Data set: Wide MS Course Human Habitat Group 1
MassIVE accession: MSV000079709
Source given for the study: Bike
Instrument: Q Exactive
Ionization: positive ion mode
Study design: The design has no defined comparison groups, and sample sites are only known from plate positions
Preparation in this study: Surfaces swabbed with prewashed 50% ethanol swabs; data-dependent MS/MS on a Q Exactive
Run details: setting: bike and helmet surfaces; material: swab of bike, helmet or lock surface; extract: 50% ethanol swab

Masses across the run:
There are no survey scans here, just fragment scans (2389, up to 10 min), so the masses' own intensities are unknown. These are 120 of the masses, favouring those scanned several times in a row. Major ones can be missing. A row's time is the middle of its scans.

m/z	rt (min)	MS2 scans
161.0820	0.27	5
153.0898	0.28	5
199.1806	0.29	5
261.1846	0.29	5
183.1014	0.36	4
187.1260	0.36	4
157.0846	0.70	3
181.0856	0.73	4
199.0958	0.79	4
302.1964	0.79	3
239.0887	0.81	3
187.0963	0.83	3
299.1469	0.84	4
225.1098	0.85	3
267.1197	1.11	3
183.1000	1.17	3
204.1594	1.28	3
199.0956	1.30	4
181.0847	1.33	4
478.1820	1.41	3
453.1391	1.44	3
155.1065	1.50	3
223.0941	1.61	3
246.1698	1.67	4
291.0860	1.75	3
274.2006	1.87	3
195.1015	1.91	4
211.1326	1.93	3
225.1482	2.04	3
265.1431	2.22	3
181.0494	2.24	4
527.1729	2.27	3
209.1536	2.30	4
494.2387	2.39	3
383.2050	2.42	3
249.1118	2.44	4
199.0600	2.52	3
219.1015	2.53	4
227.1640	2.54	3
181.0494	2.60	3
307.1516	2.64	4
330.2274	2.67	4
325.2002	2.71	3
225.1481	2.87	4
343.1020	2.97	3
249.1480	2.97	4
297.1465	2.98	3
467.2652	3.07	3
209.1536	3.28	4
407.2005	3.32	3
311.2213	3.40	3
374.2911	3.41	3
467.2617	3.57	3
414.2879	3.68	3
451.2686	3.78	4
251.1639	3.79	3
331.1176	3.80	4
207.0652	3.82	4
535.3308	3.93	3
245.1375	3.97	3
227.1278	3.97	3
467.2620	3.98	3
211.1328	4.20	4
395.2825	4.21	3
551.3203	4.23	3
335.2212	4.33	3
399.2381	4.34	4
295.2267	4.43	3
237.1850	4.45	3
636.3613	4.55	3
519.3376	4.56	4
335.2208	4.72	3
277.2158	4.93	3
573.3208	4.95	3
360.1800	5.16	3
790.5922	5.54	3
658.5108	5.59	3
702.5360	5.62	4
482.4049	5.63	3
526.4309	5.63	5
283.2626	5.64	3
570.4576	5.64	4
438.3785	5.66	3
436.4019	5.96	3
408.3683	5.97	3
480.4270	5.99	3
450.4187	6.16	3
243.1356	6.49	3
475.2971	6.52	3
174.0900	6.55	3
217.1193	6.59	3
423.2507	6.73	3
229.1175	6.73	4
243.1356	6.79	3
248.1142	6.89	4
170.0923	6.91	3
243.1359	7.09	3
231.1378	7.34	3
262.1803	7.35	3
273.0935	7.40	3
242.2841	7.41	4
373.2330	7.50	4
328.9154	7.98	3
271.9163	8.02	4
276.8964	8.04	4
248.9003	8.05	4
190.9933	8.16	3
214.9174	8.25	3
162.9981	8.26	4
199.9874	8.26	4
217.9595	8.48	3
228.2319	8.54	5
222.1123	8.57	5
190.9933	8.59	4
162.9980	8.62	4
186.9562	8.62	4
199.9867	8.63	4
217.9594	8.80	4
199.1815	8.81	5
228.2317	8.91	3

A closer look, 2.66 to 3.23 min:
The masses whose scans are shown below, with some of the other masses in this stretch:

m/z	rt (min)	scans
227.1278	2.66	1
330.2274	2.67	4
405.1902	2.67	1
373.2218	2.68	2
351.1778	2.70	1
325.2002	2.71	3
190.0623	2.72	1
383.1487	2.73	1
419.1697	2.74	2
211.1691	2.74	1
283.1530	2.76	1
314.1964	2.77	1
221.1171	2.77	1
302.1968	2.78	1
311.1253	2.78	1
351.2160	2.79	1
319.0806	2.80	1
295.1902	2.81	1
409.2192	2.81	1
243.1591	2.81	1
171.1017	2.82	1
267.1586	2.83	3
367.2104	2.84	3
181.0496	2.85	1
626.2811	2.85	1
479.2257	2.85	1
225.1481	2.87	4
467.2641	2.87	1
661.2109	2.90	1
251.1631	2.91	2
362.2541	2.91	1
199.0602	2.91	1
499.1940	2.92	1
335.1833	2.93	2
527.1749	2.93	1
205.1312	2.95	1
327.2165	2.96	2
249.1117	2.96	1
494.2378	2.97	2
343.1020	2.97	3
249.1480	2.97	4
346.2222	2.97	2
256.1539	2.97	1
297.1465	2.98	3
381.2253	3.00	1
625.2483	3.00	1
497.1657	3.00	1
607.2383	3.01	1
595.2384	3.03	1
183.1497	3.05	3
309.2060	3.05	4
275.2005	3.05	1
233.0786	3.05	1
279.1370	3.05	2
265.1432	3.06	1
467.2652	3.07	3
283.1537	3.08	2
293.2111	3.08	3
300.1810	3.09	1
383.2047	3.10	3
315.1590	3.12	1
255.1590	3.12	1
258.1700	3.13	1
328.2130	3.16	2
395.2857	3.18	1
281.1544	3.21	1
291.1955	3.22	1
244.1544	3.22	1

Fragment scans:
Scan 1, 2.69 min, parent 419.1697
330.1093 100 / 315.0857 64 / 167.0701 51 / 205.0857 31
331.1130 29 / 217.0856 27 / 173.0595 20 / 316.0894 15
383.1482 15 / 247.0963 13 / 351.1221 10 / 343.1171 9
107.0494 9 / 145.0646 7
[M+H]+ of C22H26O8; probably syringaresinol, COc1cc(C2OCC3C(c4cc(OC)c(O)c(OC)c4)OCC23)cc(OC)c1O or a near isomer.
Candidates for C22H26O8 [M+H]+, with the chance of each: 0.47 syringaresinol, COc1cc(C2OCC3C(c4cc(OC)c(O)c(OC)c4)OCC23)cc(OC)c1O | 0.53 something else
Peak assignments: 383.1482 C22H23O6+ | 351.1221 C21H19O5+ | 343.1171 C19H19O6+ | 330.1093 C18H18O6+• | 315.0857 C17H15O6+ | 247.0963 C14H15O4+ | 217.0856 C13H13O3+ | 205.0857 C12H13O3+ | 173.0595 C11H9O2+ | 167.0701 C9H11O3+ | 145.0646 C10H9O+ | 107.0494 C7H7O+

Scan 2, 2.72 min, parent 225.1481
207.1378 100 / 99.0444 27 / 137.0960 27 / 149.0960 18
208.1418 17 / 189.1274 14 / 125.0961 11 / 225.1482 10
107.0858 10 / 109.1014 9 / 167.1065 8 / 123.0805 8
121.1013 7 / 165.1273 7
C13H21O3+; most likely C13H20O3 as [M+H]+. No structure assigned.
Peak assignments: 225.1482 C13H21O3+ precursor | 207.1378 C13H19O2+ | 189.1274 C13H17O+ | 167.1065 C10H15O2+ | 165.1273 C11H17O+ | 149.0960 C10H13O+ | 137.0960 C9H13O+ | 109.1014 C8H13+ | 107.0858 C8H11+ | 99.0444 C5H7O2+

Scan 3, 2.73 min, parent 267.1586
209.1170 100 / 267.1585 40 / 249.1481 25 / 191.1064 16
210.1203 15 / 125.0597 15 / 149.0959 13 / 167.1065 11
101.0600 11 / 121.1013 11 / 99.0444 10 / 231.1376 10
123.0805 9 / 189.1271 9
Ion formula C15H23O4+; adduct and structure open.
Peak assignments: 267.1585 C15H23O4+ precursor | 249.1481 C15H21O3+ | 231.1376 C15H19O2+ | 209.1170 C12H17O3+ | 191.1064 C12H15O2+ | 189.1271 C13H17O+ | 167.1065 C10H15O2+ | 149.0959 C10H13O+ | 125.0597 C7H9O2+ | 101.0600 C5H9O2+ | 99.0444 C5H7O2+

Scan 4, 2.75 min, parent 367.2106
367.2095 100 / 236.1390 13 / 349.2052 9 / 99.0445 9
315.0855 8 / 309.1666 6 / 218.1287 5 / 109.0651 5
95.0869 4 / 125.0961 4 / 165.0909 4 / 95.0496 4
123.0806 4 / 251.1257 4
Ion formula probably C20H31O6+.

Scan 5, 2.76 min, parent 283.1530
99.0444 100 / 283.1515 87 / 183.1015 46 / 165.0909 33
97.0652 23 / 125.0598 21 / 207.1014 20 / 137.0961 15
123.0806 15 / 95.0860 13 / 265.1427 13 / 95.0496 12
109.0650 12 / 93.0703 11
Mass differences fit H2O to 265.1427, C6H10O4 to 137.0961. Ranked ion formulas (unconfirmed): C15H23O5+, score 0.89. The first would be C15H22O5 as [M+H]+. Under C15H23O5+: fragments: 265.1427 C15H21O4+, 207.1014 C12H15O3+, 183.1015 C10H15O3+, 165.0909 C10H13O2+, 137.0961 C9H13O+, 125.0598 C7H9O2+, 109.0650 C7H9O+, 99.0444 C5H7O2+, 97.0652 C6H9O+, 95.0860 C7H11+, 95.0496 C6H7O+, 93.0703 C7H9+. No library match.

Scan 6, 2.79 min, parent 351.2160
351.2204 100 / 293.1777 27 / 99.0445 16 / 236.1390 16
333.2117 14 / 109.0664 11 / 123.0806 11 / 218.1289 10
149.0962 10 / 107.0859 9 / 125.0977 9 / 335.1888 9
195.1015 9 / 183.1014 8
Low-mass fragments fit 149.0962 C10H13O+, 107.0859 C8H11+, 99.0445 C5H7O2+. No confident formula. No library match.

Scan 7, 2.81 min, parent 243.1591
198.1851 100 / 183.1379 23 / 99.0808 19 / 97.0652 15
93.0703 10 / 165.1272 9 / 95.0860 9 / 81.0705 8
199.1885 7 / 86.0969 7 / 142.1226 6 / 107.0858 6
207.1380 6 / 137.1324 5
C13H23O4+; most likely C13H22O4 as [M+H]+. No structure assigned. Some main peaks are unassigned, so the spectrum may be mixed.

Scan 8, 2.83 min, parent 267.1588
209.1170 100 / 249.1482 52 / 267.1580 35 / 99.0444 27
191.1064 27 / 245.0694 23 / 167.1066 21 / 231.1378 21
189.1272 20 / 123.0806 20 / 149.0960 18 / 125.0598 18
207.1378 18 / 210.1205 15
Ion formula C15H23O4+; adduct and structure open.
Peak assignments: 267.1580 C15H23O4+ precursor | 249.1482 C15H21O3+ | 231.1378 C15H19O2+ | 209.1170 C12H17O3+ | 207.1378 C13H19O2+ | 191.1064 C12H15O2+ | 189.1272 C13H17O+ | 167.1066 C10H15O2+ | 149.0960 C10H13O+ | 125.0598 C7H9O2+ | 99.0444 C5H7O2+

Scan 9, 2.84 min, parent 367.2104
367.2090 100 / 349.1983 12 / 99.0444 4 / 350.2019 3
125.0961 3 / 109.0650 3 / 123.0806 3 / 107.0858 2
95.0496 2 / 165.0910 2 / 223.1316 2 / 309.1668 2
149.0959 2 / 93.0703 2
Low-mass fragments fit 149.0959 C10H13O+, 109.0650 C7H9O+, 107.0858 C8H11+, 99.0444 C5H7O2+, 95.0496 C6H7O+, 93.0703 C7H9+. No confident formula. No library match.

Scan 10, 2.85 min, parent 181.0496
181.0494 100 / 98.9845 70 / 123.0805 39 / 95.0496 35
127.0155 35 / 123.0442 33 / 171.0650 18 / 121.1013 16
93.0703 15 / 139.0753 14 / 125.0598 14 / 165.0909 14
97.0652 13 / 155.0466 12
Ion formula C9H9O4+; adduct and structure open. Possibly formed in the source.

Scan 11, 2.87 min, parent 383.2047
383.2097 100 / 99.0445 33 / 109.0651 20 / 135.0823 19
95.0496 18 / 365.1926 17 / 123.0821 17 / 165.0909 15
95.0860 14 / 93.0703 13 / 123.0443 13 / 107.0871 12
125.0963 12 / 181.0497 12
Low-mass fragments fit 123.0443 C7H7O2+, 109.0651 C7H9O+, 99.0445 C5H7O2+, 95.0860 C7H11+, 95.0496 C6H7O+, 93.0703 C7H9+. No confident formula. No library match.

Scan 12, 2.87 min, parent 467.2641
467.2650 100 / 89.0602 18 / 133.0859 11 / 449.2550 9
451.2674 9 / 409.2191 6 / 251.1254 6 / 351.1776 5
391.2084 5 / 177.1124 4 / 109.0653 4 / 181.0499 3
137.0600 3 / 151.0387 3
Precursor ion composition C25H39O8+; no structure assigned.
Peak assignments: 467.2650 C25H39O8+ precursor | 449.2550 C25H37O7+ | 181.0499 C9H9O4+ | 177.1124 C8H17O4+ | 151.0387 C8H7O3+ | 137.0600 C8H9O2+ | 133.0859 C6H13O3+ | 109.0653 C7H9O+ | 89.0602 C4H9O2+

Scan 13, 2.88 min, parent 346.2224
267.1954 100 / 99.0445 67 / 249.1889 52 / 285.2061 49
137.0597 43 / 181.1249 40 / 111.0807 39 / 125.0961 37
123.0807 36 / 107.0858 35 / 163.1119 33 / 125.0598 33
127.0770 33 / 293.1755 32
C17H32NO6+; most likely C17H28O6 as [M+NH4]+. No structure assigned.
Peak assignments: 293.1755 C17H25O4+ | 285.2061 C16H29O4+ | 267.1954 C16H27O3+ | 163.1119 C11H15O+ | 137.0597 C8H9O2+ | 125.0598 C7H9O2+ | 111.0807 C7H11O+ | 107.0858 C8H11+ | 99.0445 C5H7O2+

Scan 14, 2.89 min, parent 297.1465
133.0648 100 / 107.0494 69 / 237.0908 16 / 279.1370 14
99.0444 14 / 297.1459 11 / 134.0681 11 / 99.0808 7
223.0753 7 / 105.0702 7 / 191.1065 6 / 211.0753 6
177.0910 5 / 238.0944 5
Ion formula C19H21O3+; adduct and structure open.
Peak assignments: 297.1459 C19H21O3+ precursor | 279.1370 C19H19O2+ | 237.0908 C16H13O2+ | 223.0753 C15H11O2+ | 211.0753 C14H11O2+ | 191.1065 C12H15O2+ | 177.0910 C11H13O2+ | 133.0648 C9H9O+ | 107.0494 C7H7O+ | 105.0702 C8H9+ | 99.0808 C6H11O+ | 99.0444 C5H7O2+

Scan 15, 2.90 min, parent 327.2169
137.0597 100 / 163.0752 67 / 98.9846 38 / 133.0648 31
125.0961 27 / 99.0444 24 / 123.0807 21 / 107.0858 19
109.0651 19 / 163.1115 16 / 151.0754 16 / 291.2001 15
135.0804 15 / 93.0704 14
C18H31O5+; most likely C18H30O5 as [M+H]+. No structure assigned. This scan alone may not settle the call.
Candidates for C18H30O5 [M+H]+, with the chance of each: 0.07 11-(4-hydroxy-3-methoxyphenyl)undecane-1,7,9-triol, COc1cc(CCC(O)CC(O)CCCCCCO)ccc1O | 0.03 CCCCCCC(O)C(O)C(O)CCc1ccc(O)c(OC)c1 (in silico) | 0.90 something else
Peak assignments: 163.1115 C11H15O+ | 163.0752 C10H11O2+ | 151.0754 C9H11O2+ | 137.0597 C8H9O2+ | 133.0648 C9H9O+ | 109.0651 C7H9O+ | 107.0858 C8H11+ | 99.0444 C5H7O2+ | 93.0704 C7H9+

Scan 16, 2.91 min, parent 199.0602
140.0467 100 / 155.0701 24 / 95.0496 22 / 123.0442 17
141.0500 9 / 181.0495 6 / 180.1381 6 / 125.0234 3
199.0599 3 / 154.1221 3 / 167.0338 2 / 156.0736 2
Syringic acid, C9H10O5, [M+H]+, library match (level 2). SMILES COc1cc(C(=O)O)cc(OC)c1O.
Peak assignments: 199.0599 C9H11O5+ precursor | 181.0495 C9H9O4+ | 167.0338 C8H7O4+ | 155.0701 C8H11O3+ | 140.0467 C7H8O3+• | 125.0234 C6H5O3+ | 123.0442 C7H7O2+ | 95.0496 C6H7O+

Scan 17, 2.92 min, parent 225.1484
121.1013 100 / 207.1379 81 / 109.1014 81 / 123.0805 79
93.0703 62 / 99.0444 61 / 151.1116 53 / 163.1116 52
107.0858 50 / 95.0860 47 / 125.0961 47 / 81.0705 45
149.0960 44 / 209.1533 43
Appears at about the same time as scan 7, and together they fit one molecule, C13H22O4, as [M+H]+ there and [M+H-H2O]+ here. That would make the ion C13H21O3+.
Peak assignments: 207.1379 C13H19O2+ | 163.1116 C11H15O+ | 151.1116 C10H15O+ | 149.0960 C10H13O+ | 109.1014 C8H13+ | 107.0858 C8H11+ | 99.0444 C5H7O2+ | 95.0860 C7H11+ | 93.0703 C7H9+ | 81.0705 C6H9+

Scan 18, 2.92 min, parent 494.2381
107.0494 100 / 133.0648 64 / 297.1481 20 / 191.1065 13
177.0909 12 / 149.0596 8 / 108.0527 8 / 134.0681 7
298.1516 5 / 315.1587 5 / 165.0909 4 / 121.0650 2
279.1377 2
1,7-bis(4-hydroxyphenyl)-5-[(2R,3R,4S,5S,6R)-3,4,5-trihydroxy-6-(hydroxymethyl)oxan-2-yl]oxyheptan-3-one, C25H32O9, [M+NH4]+, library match (level 2). SMILES O=C(CCc1ccc(O)cc1)CC(CCc1ccc(O)cc1)OC1OC(CO)C(O)C(O)C1O Stereochemistry is not determined.
Peak assignments: 315.1587 C19H23O4+ | 297.1481 C19H21O3+ | 191.1065 C12H15O2+ | 177.0909 C11H13O2+ | 165.0909 C10H13O2+ | 149.0596 C9H9O2+ | 133.0648 C9H9O+ | 121.0650 C8H9O+ | 107.0494 C7H7O+

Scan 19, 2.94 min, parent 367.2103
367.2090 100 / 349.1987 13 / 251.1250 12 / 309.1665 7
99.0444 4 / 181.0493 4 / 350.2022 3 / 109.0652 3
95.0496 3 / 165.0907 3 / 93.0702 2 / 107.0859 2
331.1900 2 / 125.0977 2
Tentatively the lipid FA 18:2;O4 (C18H32O6, [M+Na]+).
Peak assignments: 367.2090 C18H32NaO6+ precursor | 349.1987 C18H30NaO5+ | 309.1665 C15H26NaO5+ | 251.1250 C12H20NaO4+ | 181.0493 C9H9O4+ | 165.0907 C10H13O2+ | 109.0652 C7H9O+ | 107.0859 C8H11+ | 99.0444 C5H7O2+ | 95.0496 C6H7O+ | 93.0702 C7H9+

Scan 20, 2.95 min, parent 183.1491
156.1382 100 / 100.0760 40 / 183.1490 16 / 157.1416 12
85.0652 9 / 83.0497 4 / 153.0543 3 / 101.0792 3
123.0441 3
Ion formula C10H19N2O+; adduct and structure open.
Peak assignments: 183.1490 C10H19N2O+ precursor | 156.1382 C9H18NO+ | 100.0760 C5H10NO+ | 85.0652 C5H9O+ | 83.0497 C5H7O+

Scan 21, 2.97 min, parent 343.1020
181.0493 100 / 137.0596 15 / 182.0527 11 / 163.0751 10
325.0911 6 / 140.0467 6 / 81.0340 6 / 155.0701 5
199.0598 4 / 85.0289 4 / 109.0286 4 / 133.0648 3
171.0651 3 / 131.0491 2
Ion formula C15H19O9+; adduct and structure open.
Peak assignments: 325.0911 C15H17O8+ | 199.0598 C9H11O5+ | 181.0493 C9H9O4+ | 163.0751 C10H11O2+ | 155.0701 C8H11O3+ | 137.0596 C8H9O2+ | 81.0340 C5H5O+

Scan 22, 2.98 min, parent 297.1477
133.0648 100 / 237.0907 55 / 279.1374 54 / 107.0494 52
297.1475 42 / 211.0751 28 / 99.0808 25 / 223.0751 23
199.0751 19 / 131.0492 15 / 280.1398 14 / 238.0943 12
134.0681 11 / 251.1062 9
C19H21O3+; most likely C19H20O3 as [M+H]+. No structure assigned.
Peak assignments: 297.1475 C19H21O3+ precursor | 279.1374 C19H19O2+ | 251.1062 C17H15O2+ | 237.0907 C16H13O2+ | 223.0751 C15H11O2+ | 211.0751 C14H11O2+ | 199.0751 C13H11O2+ | 133.0648 C9H9O+ | 131.0492 C9H7O+ | 107.0494 C7H7O+ | 99.0808 C6H11O+

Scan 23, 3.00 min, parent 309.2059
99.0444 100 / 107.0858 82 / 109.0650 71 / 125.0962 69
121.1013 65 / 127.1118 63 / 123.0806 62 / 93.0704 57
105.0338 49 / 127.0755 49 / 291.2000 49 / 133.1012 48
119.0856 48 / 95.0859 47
Ion formula C18H29O4+; adduct and structure open.
Peak assignments: 133.1012 C10H13+ | 127.1118 C8H15O+ | 127.0755 C7H11O2+ | 119.0856 C9H11+ | 109.0650 C7H9O+ | 107.0858 C8H11+ | 105.0338 C7H5O+ | 99.0444 C5H7O2+ | 95.0859 C7H11+ | 93.0704 C7H9+

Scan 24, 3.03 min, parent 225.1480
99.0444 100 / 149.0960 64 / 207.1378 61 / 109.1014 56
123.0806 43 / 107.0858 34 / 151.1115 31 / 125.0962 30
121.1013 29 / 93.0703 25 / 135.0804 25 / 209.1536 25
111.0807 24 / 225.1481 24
This mass peaks at the same time as that of scan 7, and the two masses fit one molecule, C13H22O4, as [M+H]+ there and [M+H-H2O]+ here. That would make the ion C13H21O3+.
Peak assignments: 225.1481 C13H21O3+ precursor | 207.1378 C13H19O2+ | 151.1115 C10H15O+ | 149.0960 C10H13O+ | 111.0807 C7H11O+ | 109.1014 C8H13+ | 107.0858 C8H11+ | 99.0444 C5H7O2+ | 93.0703 C7H9+

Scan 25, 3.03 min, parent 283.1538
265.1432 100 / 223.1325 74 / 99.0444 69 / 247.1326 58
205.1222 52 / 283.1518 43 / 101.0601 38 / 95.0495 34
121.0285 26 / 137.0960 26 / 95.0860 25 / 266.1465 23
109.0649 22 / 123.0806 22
C15H23O5+; most likely C15H22O5 as [M+H]+. No structure assigned.
Candidates for C15H22O5 [M+H]+, with the chance of each: 0.11 artemisinin, CC1CCC2C(C)C(=O)OC3OC4(C)CCC1C32OO4 | 0.08 CC(C=CC1(O)C2(C)COC1(C)CC(O)C2)=CC(=O)O | 0.04 CC1CCC2C3(COC4OC5(C)CCC1C42OO5)CO3 | 0.04 Merulin C, (rel)-, CC1(C)C=CC(=O)C2(C)OOC3CC12CCC3(O)CO | 0.73 something else
Peak assignments: 283.1518 C15H23O5+ precursor | 265.1432 C15H21O4+ | 247.1326 C15H19O3+ | 223.1325 C13H19O3+ | 205.1222 C13H17O2+ | 137.0960 C9H13O+ | 121.0285 C7H5O2+ | 109.0649 C7H9O+ | 101.0601 C5H9O2+ | 99.0444 C5H7O2+ | 95.0860 C7H11+ | 95.0495 C6H7O+

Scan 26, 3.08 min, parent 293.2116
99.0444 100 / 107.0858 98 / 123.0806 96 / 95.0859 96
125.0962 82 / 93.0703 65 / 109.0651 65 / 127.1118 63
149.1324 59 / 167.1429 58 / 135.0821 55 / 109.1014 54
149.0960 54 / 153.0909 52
Ion formula C18H29O3+; adduct and structure open.
Peak assignments: 167.1429 C11H19O+ | 153.0909 C9H13O2+ | 149.1324 C11H17+ | 149.0960 C10H13O+ | 127.1118 C8H15O+ | 109.1014 C8H13+ | 109.0651 C7H9O+ | 107.0858 C8H11+ | 99.0444 C5H7O2+ | 95.0859 C7H11+ | 93.0703 C7H9+

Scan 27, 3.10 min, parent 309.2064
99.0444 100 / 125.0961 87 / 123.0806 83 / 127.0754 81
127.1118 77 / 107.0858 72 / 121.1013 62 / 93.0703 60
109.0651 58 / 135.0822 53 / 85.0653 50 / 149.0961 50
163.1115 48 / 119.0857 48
Ion formula C18H29O4+; adduct and structure open.
Peak assignments: 163.1115 C11H15O+ | 149.0961 C10H13O+ | 127.1118 C8H15O+ | 127.0754 C7H11O2+ | 119.0857 C9H11+ | 109.0651 C7H9O+ | 107.0858 C8H11+ | 99.0444 C5H7O2+ | 93.0703 C7H9+ | 85.0653 C5H9O+

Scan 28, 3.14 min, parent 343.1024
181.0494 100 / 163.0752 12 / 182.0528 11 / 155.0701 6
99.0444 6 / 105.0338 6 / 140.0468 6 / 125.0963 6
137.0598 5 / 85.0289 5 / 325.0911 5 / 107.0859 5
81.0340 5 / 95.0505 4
Ion formula C15H19O9+; adduct and structure open.
Peak assignments: 325.0911 C15H17O8+ | 181.0494 C9H9O4+ | 163.0752 C10H11O2+ | 155.0701 C8H11O3+ | 137.0598 C8H9O2+ | 107.0859 C8H11+ | 105.0338 C7H5O+ | 99.0444 C5H7O2+ | 85.0289 C4H5O2+ | 81.0340 C5H5O+

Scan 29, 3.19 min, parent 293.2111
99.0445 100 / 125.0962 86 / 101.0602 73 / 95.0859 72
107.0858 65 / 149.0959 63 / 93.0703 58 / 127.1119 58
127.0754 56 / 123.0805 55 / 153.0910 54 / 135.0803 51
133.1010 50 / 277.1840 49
Ion formula C18H29O3+; adduct and structure open.
Peak assignments: 153.0910 C9H13O2+ | 149.0959 C10H13O+ | 133.1010 C10H13+ | 127.1119 C8H15O+ | 127.0754 C7H11O2+ | 107.0858 C8H11+ | 101.0602 C5H9O2+ | 99.0445 C5H7O2+ | 95.0859 C7H11+ | 93.0703 C7H9+

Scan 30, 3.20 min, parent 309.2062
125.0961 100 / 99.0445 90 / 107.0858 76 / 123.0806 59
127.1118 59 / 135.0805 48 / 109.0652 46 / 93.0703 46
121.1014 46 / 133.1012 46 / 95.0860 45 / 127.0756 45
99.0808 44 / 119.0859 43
Ion formula C18H29O4+; adduct and structure open.
Peak assignments: 133.1012 C10H13+ | 127.1118 C8H15O+ | 127.0756 C7H11O2+ | 119.0859 C9H11+ | 109.0652 C7H9O+ | 107.0858 C8H11+ | 99.0808 C6H11O+ | 99.0445 C5H7O2+ | 95.0860 C7H11+ | 93.0703 C7H9+

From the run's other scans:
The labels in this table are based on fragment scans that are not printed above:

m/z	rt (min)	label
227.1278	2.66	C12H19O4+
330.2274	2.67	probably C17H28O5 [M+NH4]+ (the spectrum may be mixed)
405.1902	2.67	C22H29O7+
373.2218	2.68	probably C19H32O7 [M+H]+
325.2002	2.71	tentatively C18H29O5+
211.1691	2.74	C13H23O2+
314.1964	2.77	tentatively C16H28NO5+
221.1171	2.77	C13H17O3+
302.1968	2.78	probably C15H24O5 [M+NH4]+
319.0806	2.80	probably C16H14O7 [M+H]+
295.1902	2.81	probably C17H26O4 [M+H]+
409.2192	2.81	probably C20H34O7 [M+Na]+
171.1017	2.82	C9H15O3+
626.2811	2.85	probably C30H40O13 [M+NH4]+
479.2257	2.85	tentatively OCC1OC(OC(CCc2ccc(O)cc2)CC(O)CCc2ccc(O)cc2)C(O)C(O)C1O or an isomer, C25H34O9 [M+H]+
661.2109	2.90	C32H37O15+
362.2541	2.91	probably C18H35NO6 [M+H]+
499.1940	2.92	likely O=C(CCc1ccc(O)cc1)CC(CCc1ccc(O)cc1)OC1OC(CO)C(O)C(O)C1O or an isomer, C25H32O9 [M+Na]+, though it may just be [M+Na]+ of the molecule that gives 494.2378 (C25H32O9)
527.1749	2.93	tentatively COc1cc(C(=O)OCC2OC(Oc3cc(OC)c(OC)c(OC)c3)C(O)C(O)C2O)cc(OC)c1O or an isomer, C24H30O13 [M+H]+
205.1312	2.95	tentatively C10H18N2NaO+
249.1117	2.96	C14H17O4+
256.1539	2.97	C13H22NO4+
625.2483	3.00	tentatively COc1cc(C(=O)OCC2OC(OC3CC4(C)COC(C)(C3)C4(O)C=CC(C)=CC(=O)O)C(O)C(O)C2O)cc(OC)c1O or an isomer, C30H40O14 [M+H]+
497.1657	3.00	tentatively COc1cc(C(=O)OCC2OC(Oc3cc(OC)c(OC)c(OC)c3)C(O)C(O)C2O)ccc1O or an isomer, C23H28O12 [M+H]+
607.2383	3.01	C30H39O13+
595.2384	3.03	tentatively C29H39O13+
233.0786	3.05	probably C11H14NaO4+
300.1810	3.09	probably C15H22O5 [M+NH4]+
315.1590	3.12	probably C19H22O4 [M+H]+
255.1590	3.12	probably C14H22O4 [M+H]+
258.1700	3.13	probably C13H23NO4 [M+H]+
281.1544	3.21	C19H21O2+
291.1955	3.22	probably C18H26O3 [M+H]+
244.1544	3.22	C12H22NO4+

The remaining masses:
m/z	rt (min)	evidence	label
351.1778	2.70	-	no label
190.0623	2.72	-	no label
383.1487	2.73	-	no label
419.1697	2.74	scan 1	likely syringaresinol or an isomer, C22H26O8 [M+H]+
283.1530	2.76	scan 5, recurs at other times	no label (perhaps background, or a peak's tail)
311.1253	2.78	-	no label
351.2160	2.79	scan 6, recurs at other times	no label (perhaps background, or a peak's tail)
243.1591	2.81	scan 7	probably C13H22O4 [M+H]+ (the spectrum may be mixed)
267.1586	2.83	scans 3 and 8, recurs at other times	C15H23O4+ (perhaps background, or a peak's tail)
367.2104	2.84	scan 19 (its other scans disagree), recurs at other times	tentatively FA 18:2;O4, C18H32O6 [M+Na]+ (perhaps background, or a peak's tail)
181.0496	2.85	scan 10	probably C9H9O4+
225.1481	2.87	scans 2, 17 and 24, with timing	probably [M+H-H2O]+ of the molecule that gives 243.1591 (C13H22O4)
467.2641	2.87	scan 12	C25H39O8+
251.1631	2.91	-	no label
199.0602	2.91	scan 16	putatively Syringic acid, C9H10O5 [M+H]+
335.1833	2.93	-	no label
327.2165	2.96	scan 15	probably C18H30O5 [M+H]+
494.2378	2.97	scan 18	putatively 1,7-bis(4-hydroxyphenyl)-5-[(2R,3R,4S,5S,6R)-3,4,5-trihydroxy-6-(hydroxymethyl)oxan-2-yl]oxyheptan-3-one or an isomer, C25H32O9 [M+NH4]+
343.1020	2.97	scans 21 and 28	C15H19O9+
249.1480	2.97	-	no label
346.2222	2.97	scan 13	probably C17H28O6 [M+NH4]+
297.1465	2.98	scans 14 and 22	probably C19H20O3 [M+H]+
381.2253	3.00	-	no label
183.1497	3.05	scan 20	C10H19N2O+
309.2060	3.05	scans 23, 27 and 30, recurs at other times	C18H29O4+ (perhaps background, or a peak's tail)
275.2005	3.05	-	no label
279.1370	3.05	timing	probably [M+H-H2O]+ of the molecule that gives 297.1465 (C19H20O3)
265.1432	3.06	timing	probably [M+H-H2O]+ of the molecule that gives 300.1810 (C15H22O5)
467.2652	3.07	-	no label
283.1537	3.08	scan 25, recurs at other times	probably C15H22O5 [M+H]+ (perhaps background, or a peak's tail)
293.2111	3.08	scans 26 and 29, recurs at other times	C18H29O3+ (perhaps background, or a peak's tail)
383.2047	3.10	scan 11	no label
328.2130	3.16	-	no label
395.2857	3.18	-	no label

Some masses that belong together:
- At 2.81 min, 2 masses probably come from one molecule, C13H22O4: 243.1591 [M+H]+ and 225.1481 [M+H-H2O]+.
- At 2.98 min, 2 masses probably come from one molecule, C19H20O3: 297.1465 [M+H]+ and 279.1370 [M+H-H2O]+.
- At 3.09 min, 2 masses probably come from one molecule, C15H22O5: 300.1810 [M+NH4]+ and 265.1432 [M+H-H2O]+.